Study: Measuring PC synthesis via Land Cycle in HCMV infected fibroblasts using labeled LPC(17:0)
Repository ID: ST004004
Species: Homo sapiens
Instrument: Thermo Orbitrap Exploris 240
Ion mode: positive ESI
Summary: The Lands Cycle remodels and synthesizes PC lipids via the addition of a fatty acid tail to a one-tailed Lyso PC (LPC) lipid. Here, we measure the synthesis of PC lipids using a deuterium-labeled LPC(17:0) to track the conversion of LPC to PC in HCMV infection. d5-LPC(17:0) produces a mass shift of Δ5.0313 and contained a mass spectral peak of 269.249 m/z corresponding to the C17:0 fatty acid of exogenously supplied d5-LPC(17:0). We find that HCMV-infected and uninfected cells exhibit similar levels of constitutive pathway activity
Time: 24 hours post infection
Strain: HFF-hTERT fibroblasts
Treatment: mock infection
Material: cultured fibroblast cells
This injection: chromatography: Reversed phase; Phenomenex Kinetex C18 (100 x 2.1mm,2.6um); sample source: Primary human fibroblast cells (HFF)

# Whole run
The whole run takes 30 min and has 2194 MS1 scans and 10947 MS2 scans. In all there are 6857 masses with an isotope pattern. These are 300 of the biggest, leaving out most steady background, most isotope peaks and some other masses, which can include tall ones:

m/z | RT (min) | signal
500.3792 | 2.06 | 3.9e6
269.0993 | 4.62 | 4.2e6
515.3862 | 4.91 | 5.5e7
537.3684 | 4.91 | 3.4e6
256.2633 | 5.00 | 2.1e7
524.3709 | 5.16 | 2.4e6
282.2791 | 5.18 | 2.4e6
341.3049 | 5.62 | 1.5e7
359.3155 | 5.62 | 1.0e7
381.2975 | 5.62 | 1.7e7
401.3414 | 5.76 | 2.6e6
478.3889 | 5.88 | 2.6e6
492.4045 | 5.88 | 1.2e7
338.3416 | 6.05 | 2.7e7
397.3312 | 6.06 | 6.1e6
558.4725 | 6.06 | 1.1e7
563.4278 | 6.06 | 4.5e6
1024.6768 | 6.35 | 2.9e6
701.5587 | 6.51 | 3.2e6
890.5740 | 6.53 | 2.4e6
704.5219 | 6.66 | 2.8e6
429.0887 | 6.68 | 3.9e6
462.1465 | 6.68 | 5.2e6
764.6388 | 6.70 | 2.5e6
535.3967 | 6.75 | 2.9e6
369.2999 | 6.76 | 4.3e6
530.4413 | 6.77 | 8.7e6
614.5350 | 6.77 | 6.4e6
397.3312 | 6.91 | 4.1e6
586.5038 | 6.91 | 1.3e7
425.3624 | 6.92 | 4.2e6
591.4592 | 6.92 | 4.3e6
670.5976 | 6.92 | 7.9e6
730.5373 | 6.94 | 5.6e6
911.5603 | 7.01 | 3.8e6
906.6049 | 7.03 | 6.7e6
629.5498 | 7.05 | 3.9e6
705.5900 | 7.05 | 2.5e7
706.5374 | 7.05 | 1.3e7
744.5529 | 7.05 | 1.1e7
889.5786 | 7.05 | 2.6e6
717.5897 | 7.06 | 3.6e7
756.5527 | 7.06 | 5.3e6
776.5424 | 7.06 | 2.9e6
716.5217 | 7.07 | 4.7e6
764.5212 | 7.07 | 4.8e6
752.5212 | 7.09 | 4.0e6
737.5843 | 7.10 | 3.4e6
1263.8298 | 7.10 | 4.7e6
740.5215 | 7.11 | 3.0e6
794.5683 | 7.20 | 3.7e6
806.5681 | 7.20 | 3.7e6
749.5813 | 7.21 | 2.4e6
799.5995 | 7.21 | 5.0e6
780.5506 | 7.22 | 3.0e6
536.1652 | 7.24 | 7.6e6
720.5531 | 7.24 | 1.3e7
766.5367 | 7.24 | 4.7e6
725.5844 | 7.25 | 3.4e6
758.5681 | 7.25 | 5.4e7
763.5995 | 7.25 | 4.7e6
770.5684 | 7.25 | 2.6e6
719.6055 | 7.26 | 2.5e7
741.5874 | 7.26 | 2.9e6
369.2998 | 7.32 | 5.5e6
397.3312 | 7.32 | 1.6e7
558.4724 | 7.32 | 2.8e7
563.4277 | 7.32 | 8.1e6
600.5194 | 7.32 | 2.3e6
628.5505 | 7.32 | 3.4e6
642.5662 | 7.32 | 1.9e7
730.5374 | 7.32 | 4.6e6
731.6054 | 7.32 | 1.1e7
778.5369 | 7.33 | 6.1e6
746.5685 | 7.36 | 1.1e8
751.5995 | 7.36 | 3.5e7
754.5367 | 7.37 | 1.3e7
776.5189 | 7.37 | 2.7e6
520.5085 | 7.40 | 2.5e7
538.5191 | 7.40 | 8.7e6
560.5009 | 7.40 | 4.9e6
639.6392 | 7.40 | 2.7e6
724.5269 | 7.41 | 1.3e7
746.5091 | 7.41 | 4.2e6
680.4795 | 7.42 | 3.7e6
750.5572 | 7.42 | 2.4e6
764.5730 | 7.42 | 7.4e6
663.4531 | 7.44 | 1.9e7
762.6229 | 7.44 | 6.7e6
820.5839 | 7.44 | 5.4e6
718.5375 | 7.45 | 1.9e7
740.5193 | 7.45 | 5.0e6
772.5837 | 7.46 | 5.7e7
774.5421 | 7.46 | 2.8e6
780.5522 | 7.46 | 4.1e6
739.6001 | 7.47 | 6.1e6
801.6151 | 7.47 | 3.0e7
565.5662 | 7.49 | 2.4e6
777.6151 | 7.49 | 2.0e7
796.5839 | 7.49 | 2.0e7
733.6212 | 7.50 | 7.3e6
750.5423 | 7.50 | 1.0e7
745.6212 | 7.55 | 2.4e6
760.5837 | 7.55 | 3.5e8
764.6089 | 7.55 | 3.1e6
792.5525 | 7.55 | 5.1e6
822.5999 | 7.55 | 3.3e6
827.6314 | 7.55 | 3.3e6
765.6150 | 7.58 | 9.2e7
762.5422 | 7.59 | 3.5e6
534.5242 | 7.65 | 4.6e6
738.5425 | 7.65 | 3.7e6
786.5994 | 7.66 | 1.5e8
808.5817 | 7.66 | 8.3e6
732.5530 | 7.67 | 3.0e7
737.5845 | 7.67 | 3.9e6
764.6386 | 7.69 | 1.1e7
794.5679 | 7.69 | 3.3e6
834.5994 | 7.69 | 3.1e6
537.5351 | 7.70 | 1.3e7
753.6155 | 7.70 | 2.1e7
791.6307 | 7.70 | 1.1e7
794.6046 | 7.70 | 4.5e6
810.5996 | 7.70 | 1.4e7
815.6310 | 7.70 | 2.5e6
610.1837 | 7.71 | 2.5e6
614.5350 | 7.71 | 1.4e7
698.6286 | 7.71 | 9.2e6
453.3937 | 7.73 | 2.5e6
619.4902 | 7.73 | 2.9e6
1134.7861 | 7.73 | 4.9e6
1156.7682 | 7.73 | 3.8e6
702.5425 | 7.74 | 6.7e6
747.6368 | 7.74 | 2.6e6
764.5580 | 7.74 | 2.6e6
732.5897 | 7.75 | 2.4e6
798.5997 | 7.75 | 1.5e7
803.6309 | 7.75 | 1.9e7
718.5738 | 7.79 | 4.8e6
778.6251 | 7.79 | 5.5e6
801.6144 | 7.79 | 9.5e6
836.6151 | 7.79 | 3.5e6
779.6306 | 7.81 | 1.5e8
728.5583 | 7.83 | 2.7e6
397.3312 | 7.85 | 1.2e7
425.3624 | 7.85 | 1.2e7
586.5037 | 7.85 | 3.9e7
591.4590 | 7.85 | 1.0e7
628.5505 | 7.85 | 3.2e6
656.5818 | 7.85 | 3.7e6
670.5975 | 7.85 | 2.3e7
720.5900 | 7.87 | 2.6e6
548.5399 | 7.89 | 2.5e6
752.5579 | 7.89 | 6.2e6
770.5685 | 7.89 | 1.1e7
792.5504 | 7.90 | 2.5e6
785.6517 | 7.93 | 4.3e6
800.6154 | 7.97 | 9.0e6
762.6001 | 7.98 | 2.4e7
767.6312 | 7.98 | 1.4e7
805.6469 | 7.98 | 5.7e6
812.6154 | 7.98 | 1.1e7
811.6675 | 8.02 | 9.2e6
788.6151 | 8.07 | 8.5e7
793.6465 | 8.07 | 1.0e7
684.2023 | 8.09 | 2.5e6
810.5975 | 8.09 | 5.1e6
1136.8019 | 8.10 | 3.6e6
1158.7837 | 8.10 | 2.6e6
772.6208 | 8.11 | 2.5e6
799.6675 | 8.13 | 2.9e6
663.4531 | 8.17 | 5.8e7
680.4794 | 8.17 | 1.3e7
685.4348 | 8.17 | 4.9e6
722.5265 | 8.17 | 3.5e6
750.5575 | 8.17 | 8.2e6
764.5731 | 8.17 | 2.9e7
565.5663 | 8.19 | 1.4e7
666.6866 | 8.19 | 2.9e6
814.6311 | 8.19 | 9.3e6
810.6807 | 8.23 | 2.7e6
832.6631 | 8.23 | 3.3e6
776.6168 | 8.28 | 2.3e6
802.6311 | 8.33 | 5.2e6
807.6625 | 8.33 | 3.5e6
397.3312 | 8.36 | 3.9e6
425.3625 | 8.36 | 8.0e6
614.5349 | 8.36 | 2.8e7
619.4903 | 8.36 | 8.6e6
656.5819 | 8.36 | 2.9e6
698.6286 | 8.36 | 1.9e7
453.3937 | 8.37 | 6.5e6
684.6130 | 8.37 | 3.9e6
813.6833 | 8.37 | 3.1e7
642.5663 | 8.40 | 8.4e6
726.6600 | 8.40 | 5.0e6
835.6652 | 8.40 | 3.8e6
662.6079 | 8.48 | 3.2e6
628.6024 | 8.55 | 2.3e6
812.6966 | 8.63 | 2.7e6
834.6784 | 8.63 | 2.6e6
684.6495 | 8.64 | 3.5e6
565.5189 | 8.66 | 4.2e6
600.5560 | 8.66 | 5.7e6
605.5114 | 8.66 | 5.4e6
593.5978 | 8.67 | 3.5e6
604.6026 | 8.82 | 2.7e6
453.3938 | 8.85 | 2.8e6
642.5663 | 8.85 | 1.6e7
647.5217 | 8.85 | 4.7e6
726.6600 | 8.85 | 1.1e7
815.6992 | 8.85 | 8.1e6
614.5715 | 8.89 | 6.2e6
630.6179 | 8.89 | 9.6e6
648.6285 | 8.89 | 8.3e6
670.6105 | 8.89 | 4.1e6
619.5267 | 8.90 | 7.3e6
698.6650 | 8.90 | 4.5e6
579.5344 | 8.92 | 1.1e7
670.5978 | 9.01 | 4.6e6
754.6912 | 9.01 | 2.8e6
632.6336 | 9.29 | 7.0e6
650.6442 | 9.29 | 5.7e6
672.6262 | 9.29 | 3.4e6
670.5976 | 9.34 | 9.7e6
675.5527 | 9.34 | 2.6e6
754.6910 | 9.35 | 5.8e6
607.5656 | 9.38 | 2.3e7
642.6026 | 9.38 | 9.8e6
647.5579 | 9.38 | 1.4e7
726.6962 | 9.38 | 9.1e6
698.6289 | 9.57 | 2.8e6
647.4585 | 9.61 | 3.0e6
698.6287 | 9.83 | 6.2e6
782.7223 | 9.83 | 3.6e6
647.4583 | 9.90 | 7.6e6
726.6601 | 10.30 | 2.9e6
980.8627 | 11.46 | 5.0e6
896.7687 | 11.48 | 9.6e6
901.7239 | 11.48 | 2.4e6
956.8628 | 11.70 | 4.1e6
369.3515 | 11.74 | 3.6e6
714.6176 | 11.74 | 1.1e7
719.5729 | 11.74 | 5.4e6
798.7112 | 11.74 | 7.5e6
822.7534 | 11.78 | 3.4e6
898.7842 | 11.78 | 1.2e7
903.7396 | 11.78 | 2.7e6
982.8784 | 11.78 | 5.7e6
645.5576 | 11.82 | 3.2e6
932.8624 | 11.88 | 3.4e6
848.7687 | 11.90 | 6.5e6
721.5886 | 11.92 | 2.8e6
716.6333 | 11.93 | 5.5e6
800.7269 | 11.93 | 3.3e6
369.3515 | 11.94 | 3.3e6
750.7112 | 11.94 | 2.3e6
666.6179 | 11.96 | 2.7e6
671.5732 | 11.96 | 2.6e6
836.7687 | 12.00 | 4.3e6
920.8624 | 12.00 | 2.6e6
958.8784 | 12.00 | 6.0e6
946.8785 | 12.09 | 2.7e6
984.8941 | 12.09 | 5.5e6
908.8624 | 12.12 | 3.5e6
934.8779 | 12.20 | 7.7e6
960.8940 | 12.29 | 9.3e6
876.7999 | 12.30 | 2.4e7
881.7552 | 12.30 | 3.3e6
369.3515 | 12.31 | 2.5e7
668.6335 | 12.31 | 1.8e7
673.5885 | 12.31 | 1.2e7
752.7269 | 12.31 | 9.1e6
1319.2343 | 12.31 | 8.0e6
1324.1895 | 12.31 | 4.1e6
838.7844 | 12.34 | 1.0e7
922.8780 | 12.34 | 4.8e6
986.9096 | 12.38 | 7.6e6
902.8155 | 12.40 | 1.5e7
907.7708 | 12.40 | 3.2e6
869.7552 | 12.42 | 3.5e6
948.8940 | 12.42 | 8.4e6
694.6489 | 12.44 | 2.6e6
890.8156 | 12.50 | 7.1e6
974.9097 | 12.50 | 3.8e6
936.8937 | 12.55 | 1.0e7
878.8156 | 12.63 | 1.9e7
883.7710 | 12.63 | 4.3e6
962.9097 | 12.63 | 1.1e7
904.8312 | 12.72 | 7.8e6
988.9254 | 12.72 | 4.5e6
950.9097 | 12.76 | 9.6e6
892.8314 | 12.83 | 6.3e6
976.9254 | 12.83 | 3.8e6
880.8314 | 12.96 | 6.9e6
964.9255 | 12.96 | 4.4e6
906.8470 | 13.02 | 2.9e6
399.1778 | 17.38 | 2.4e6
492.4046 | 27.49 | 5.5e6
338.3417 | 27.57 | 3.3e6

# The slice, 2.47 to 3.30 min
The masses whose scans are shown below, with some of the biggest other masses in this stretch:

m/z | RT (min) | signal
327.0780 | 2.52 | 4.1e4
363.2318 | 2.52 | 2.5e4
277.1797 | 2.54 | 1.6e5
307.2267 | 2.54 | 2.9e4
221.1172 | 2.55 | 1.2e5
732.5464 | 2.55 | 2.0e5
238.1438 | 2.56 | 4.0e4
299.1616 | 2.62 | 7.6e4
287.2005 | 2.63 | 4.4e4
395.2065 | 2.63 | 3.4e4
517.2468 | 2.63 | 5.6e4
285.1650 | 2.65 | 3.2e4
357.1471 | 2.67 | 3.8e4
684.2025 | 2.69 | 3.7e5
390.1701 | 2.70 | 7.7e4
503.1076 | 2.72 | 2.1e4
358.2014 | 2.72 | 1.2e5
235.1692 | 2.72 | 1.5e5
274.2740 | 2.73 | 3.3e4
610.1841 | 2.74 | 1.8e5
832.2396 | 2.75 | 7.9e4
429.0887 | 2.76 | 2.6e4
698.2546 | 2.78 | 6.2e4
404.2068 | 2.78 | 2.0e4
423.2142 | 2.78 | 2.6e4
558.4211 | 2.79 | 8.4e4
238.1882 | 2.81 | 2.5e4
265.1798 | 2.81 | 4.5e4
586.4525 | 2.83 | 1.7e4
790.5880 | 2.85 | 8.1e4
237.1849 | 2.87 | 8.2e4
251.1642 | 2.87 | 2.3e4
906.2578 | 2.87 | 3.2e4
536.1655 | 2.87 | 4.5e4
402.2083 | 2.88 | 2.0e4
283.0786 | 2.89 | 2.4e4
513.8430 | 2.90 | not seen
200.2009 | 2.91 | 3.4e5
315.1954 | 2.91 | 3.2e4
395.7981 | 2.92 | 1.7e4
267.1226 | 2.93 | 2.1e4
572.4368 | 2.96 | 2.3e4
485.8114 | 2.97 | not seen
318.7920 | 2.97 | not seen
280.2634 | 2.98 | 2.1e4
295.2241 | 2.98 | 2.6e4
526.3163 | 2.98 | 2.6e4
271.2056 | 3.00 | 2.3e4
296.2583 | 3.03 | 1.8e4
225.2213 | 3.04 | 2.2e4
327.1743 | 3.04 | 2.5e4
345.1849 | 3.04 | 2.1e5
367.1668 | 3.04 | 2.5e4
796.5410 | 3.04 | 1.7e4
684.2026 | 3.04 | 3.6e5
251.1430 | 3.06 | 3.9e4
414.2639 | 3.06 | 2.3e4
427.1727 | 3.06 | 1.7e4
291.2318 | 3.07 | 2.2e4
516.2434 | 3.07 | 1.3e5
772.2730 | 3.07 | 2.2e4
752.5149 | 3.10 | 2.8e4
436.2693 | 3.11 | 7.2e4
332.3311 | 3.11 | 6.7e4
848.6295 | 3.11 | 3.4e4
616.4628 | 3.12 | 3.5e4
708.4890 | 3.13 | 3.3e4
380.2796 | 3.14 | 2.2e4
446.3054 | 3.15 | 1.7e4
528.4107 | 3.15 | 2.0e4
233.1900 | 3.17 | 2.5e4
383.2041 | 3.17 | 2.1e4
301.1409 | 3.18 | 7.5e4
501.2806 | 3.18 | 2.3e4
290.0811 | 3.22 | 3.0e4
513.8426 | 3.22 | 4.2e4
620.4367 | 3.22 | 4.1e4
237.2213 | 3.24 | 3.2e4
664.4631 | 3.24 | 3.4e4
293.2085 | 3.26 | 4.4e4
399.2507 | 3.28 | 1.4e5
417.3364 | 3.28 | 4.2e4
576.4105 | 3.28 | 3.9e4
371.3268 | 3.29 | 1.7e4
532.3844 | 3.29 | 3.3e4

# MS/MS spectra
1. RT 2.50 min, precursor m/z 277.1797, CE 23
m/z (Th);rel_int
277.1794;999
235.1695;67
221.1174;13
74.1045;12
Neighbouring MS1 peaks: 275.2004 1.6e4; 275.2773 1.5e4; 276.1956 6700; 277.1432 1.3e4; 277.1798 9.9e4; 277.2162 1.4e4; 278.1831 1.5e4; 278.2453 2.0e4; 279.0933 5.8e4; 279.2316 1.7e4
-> Ion formula C17H25O3+; adduct and structure open. Confidence 0.93.
Assigned peaks: 221.1174: C13H17O3+ (C4H8 lost) | 235.1695: C15H23O2+ (C2H2O lost) | 277.1794: C17H25O3+ precursor

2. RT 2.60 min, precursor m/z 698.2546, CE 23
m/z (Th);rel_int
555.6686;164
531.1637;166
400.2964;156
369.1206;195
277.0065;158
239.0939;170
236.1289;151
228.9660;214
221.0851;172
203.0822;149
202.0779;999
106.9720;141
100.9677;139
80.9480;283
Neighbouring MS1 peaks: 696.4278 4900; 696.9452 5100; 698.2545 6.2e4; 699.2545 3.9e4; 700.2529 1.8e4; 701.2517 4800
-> No annotation.

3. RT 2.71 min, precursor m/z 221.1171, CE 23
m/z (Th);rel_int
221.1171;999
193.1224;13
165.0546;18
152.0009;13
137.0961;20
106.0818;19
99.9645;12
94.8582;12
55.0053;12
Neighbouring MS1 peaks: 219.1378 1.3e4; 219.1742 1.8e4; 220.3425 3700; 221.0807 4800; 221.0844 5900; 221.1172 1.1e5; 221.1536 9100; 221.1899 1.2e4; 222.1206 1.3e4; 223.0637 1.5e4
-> Tentative composition C13H17O3+.

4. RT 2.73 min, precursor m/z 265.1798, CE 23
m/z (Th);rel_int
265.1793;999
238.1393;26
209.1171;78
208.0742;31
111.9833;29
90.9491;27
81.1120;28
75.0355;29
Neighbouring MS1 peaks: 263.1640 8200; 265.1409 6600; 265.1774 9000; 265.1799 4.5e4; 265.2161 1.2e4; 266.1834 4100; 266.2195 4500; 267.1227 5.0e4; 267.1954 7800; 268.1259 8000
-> Ion formula C16H25O3+; adduct and structure open. A better scan would help confirm this.

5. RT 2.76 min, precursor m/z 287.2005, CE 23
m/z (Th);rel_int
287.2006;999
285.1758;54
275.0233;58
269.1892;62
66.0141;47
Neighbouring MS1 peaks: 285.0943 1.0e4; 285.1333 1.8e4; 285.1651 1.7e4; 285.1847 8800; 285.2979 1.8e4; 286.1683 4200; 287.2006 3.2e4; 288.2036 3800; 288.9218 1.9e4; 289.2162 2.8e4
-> Tentative composition C19H27O2+.

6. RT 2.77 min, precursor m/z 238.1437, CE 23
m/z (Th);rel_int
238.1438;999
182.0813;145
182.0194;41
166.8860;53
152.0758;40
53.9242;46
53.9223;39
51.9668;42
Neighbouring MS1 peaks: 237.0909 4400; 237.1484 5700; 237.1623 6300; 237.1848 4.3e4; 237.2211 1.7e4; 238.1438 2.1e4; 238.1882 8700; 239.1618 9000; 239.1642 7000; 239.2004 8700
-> Ion formula C13H20NO3+; adduct and structure open. A better scan would help confirm this.

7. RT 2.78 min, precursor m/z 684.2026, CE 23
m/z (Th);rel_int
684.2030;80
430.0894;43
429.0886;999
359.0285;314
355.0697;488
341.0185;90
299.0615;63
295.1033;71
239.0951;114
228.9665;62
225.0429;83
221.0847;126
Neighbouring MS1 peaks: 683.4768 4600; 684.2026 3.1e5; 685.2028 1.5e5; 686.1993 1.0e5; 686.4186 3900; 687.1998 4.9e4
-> Reads as siloxane background ion. Confidence 0.95.

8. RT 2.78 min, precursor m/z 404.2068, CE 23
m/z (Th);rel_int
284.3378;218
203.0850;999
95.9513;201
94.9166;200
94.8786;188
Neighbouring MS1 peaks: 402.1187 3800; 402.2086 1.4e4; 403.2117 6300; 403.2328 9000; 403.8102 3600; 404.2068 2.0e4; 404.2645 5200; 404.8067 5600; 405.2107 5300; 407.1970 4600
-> Tentative formulas, best first: C22H30NO6+ 0.16.

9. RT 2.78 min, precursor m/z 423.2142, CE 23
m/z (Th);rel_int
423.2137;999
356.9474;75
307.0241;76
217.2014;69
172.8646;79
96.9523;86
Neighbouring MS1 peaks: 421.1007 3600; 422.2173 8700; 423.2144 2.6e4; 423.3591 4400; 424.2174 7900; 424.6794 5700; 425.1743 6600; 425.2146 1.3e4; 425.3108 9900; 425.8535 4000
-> Tentative composition C24H32NaO5+. Another ion of the same compound would help confirm this.

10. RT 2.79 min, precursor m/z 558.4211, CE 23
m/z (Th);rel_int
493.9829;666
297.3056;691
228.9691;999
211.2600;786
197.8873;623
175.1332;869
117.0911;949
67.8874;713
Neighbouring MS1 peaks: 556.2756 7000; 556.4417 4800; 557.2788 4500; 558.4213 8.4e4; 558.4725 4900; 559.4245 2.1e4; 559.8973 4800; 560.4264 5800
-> Ion formula C27H60NO10+; adduct and structure open. A better scan would help confirm this. Much of the strong signal is not assigned to this ion.

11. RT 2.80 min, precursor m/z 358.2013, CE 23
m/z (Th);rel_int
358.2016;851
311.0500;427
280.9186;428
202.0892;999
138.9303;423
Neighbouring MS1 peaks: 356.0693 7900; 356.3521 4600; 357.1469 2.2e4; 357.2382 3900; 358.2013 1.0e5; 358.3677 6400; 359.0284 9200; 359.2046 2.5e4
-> Tentative composition C21H28NO4+. A better scan would help confirm this.

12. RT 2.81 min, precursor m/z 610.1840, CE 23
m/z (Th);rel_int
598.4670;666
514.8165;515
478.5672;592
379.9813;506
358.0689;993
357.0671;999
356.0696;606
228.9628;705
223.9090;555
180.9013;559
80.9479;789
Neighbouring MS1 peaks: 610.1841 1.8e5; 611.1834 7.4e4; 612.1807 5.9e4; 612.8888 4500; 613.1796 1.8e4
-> Reads as siloxane background ion. A better scan would help confirm this. Confidence 0.93.

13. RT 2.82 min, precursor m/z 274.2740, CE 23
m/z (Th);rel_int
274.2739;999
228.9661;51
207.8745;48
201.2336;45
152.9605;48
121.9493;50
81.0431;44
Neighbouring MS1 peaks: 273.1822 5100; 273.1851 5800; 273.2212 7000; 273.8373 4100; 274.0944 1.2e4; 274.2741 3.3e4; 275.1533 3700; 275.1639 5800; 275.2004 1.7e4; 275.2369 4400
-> Tentative composition C16H36NO2+.

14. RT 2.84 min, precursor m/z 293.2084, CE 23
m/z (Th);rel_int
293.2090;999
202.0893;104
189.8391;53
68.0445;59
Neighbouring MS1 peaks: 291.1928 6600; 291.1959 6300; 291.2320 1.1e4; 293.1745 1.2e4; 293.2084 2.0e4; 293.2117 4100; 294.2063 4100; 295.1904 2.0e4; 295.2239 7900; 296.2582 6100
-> Tentative composition C16H30NaO3+. Another ion of the same compound would help confirm this.

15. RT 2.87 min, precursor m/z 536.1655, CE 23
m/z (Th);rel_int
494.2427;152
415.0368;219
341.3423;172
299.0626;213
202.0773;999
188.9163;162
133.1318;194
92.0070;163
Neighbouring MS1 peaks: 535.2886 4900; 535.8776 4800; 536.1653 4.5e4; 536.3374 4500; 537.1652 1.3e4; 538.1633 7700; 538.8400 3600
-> Reads as siloxane background ion. A better scan would help confirm this. Confidence 0.93.

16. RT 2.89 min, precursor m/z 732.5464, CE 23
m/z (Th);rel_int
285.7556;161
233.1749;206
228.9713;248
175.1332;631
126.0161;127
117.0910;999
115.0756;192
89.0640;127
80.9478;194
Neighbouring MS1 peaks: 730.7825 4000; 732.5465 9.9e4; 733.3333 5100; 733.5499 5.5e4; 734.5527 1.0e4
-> [M+NH4]+ of C36H74O13; best candidate, uncertain: PPG (12), CC(O)COC(C)COC(C)COC(C)COC(C)COC(C)COC(C)COC(C)COC(C)COC(C)COC(C)COC(C)CO. Confidence 0.66. Likely class: Organooxygen compounds.
Assigned peaks: 115.0756: C6H11O2+ | 117.0910: C6H13O2+ | 175.1332: C9H19O3+ | 233.1749: C12H25O4+
Candidates for C36H74O13 [M+NH4]+, with the chance of each: PPG (12), CC(O)COC(C)COC(C)COC(C)COC(C)COC(C)COC(C)COC(C)COC(C)COC(C)COC(C)COC(C)CO (66%) | none of these (34%)

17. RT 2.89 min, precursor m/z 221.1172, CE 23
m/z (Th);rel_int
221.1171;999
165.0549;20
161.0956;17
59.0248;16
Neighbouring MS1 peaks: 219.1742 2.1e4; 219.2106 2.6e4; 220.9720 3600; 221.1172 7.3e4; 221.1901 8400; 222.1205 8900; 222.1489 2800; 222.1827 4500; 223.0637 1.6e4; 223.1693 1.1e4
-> Tentative composition C13H17O3+. Confidence 0.89.
Assigned peaks: 161.0956: C11H13O+ (C2H4O2 lost) | 165.0549: C9H9O3+ (C4H8 lost) | 221.1171: C13H17O3+ precursor

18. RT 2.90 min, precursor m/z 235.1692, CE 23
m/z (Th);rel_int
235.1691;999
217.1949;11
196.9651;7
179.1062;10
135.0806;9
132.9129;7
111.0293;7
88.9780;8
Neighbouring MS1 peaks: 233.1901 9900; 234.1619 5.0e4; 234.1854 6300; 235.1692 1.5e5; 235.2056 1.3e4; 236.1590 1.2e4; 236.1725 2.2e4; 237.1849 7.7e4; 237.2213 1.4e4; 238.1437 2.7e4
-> Likely formula C15H22O2 ([M+H]+, ion C15H23O2+).

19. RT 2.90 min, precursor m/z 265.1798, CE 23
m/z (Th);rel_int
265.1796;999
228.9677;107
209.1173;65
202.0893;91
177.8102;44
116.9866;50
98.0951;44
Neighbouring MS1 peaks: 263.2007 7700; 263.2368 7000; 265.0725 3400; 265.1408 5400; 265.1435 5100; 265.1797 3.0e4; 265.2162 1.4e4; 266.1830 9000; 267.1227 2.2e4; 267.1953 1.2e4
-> Ion formula C16H25O3+; adduct and structure open. A better scan would help confirm this.

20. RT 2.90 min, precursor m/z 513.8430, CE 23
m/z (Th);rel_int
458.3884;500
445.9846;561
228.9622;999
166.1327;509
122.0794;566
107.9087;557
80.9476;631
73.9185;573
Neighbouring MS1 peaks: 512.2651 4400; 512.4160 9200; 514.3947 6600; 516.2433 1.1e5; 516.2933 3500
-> Reads as inorganic or metal-containing ion. Confidence 0.65.

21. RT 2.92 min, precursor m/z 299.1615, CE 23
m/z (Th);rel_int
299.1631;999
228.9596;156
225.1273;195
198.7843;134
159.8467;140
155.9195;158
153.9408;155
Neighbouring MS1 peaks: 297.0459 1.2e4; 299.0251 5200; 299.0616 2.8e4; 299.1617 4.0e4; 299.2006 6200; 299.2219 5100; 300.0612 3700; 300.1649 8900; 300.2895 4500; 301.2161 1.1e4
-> Tentative composition C17H24NaO3+. Another ion of the same compound would help confirm this. The spectrum may be mixed.

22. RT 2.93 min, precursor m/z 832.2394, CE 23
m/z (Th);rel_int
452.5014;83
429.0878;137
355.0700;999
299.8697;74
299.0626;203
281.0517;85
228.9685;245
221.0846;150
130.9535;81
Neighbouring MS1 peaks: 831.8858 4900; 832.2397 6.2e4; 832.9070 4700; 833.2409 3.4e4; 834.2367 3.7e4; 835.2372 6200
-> Reads as siloxane background ion. Confidence 0.95.

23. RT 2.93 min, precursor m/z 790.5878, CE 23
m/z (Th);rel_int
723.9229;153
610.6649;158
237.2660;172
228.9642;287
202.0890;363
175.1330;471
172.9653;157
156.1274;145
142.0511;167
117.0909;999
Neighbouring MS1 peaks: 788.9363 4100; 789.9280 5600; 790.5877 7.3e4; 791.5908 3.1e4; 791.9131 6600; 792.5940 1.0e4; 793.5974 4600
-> Tentative composition C39H84NO14+. A better scan would help confirm this.

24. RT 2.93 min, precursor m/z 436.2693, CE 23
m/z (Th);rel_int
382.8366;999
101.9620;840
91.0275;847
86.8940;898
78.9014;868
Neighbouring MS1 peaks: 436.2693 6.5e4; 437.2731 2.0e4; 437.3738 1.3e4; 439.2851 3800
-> Tentative composition C24H38NO6+. Another ion of the same compound would help confirm this. Much of the strong signal is not assigned to this ion.

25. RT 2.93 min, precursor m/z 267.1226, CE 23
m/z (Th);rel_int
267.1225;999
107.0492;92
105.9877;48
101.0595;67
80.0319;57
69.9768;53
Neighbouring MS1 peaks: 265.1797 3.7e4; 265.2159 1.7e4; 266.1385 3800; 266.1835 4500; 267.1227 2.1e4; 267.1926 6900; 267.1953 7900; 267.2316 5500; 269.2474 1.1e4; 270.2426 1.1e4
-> Likely formula C14H18O5 ([M+H]+, ion C14H19O5+). A better scan would help confirm this. Confidence 0.73.
Assigned peaks: 101.0595: C5H9O2+ | 107.0492: C7H7O+ | 267.1225: C14H19O5+ precursor
Candidates for C14H18O5 [M+H]+, with the chance of each: COC1CC(O)C2OC(c3ccccc3)OCC2O1 (34%) | Methyl 4,6-O-benzylidene-3-deoxy-a-glucopyranoside, COC1OC2COC(c3ccccc3)OC2CC1O (13%) | none of these (53%)

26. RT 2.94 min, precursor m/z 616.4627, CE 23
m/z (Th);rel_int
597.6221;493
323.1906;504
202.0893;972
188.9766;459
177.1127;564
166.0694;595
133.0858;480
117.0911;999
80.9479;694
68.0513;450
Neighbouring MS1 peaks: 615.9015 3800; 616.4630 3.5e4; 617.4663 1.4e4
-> Tentative composition C30H66NO11+.

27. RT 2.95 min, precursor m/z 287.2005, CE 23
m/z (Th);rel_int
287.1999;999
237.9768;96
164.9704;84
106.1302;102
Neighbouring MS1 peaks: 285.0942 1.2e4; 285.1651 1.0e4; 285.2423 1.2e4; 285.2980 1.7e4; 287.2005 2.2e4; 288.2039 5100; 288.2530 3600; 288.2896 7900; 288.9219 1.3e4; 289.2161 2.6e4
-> Tentative composition C19H27O2+. A better scan would help confirm this.

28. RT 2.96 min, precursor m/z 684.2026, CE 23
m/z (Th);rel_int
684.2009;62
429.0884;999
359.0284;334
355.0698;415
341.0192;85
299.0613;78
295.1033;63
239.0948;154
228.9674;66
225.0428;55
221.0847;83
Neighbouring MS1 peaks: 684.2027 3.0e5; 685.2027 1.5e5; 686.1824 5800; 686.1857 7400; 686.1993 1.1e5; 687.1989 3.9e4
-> Reads as siloxane background ion. Confidence 0.95.

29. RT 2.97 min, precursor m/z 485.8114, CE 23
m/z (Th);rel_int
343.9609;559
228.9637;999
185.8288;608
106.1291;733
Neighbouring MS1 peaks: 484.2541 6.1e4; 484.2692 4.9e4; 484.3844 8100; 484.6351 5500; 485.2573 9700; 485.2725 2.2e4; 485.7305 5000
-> Reads as inorganic or metal-containing ion. Confidence 0.65.

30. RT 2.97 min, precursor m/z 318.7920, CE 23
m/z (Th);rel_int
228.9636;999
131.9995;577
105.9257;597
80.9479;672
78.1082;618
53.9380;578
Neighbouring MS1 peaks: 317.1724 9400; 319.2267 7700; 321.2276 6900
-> Reads as inorganic or metal-containing ion. Confidence 0.65.

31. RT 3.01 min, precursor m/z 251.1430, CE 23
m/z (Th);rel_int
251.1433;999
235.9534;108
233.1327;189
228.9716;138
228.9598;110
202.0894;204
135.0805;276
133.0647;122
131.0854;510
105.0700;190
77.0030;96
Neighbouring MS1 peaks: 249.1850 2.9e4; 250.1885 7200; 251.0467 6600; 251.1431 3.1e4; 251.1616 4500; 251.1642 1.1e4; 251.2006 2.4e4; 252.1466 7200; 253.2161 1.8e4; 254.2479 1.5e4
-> Ion formula C18H19O+; adduct and structure open. Confidence 1.00.
Assigned peaks: 105.0700: C8H9+ | 131.0854: C10H11+ | 133.0647: C9H9O+ | 135.0805: C9H11O+ | 233.1327: C18H17+ (H2O lost) | 251.1433: C18H19O+ precursor

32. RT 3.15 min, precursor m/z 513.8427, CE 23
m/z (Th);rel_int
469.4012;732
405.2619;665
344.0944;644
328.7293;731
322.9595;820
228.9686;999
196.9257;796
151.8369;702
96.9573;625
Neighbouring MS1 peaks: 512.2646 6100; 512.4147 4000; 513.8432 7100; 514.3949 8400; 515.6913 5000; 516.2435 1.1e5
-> Reads as inorganic or metal-containing ion. Confidence 0.65. The spectrum may be mixed.

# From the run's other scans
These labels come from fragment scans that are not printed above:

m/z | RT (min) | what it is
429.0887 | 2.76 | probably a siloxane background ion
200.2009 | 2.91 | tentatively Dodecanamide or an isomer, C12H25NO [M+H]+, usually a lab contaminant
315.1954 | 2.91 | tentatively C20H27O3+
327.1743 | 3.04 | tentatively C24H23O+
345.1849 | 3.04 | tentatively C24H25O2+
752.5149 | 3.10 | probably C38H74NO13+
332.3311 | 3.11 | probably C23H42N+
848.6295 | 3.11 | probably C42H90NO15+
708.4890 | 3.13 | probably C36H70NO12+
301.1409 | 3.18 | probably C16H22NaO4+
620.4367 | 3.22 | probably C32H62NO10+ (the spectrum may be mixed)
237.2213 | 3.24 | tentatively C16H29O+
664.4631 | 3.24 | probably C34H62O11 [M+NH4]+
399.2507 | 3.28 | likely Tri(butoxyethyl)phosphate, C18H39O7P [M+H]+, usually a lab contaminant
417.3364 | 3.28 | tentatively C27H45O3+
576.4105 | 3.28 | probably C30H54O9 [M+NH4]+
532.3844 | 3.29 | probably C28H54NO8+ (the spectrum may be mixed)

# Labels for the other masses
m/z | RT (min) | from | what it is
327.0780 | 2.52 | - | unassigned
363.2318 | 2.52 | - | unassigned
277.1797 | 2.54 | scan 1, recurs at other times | C17H25O3+ (perhaps background, or a peak's tail)
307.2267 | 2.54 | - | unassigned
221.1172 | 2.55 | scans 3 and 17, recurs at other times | tentatively C13H17O3+ (perhaps background, or a peak's tail)
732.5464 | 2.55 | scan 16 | tentatively PPG (12), C36H74O13 [M+NH4]+, usually a lab contaminant
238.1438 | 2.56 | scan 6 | probably C13H20NO3+
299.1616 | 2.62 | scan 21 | tentatively C17H24NaO3+ (the spectrum may be mixed)
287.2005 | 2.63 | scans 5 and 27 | tentatively C19H27O2+
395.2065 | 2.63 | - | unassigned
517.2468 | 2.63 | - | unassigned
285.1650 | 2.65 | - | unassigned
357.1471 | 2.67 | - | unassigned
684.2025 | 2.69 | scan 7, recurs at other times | probably a siloxane background ion (perhaps background, or a peak's tail)
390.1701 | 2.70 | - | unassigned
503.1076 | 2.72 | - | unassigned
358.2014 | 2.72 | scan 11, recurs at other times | tentatively C21H28NO4+ (perhaps background, or a peak's tail)
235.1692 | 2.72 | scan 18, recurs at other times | probably C15H22O2 [M+H]+ (perhaps background, or a peak's tail)
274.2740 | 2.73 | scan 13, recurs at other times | tentatively C16H36NO2+ (perhaps background, or a peak's tail)
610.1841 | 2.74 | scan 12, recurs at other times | probably a siloxane background ion (perhaps background, or a peak's tail)
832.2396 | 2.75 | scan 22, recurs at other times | probably a siloxane background ion (perhaps background, or a peak's tail)
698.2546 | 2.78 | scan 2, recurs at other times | unassigned (perhaps background, or a peak's tail)
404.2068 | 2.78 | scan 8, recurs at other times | unassigned (perhaps background, or a peak's tail)
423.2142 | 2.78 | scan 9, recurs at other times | tentatively C24H32NaO5+ (perhaps background, or a peak's tail)
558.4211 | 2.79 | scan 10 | probably C27H60NO10+ (the spectrum may be mixed)
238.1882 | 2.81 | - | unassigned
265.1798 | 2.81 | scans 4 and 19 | probably C16H25O3+
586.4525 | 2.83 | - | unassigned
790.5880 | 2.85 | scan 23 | tentatively C39H84NO14+
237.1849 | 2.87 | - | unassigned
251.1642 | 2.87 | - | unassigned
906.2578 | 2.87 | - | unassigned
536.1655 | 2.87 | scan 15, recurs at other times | probably a siloxane background ion (perhaps background, or a peak's tail)
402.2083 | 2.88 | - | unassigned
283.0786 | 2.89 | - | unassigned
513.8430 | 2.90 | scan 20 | probably an inorganic or metal-containing ion (not in the survey scan, so doubtful)
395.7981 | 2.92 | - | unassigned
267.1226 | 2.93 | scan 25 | probably C14H18O5 [M+H]+
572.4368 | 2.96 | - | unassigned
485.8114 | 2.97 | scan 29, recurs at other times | probably an inorganic or metal-containing ion (not in the survey scan, so doubtful) (perhaps background, or a peak's tail)
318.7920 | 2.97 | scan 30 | probably an inorganic or metal-containing ion (not in the survey scan, so doubtful)
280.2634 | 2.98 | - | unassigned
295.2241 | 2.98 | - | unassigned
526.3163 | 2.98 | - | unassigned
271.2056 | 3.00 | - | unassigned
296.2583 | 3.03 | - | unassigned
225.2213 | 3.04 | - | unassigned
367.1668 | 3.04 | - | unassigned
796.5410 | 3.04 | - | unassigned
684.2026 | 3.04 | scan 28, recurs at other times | probably a siloxane background ion (perhaps background, or a peak's tail)
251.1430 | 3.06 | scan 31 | C18H19O+
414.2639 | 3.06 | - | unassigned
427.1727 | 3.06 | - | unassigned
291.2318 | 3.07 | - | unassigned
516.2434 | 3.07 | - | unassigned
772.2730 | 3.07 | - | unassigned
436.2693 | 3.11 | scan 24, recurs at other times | tentatively C24H38NO6+ (the spectrum may be mixed) (perhaps background, or a peak's tail)
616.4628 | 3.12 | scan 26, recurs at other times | tentatively C30H66NO11+ (perhaps background, or a peak's tail)
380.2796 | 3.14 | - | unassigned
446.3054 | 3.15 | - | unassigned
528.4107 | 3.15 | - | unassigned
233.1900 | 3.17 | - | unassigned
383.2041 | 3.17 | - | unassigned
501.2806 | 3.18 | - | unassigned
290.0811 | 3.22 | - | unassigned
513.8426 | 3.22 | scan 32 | probably an inorganic or metal-containing ion
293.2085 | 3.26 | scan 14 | tentatively C16H30NaO3+
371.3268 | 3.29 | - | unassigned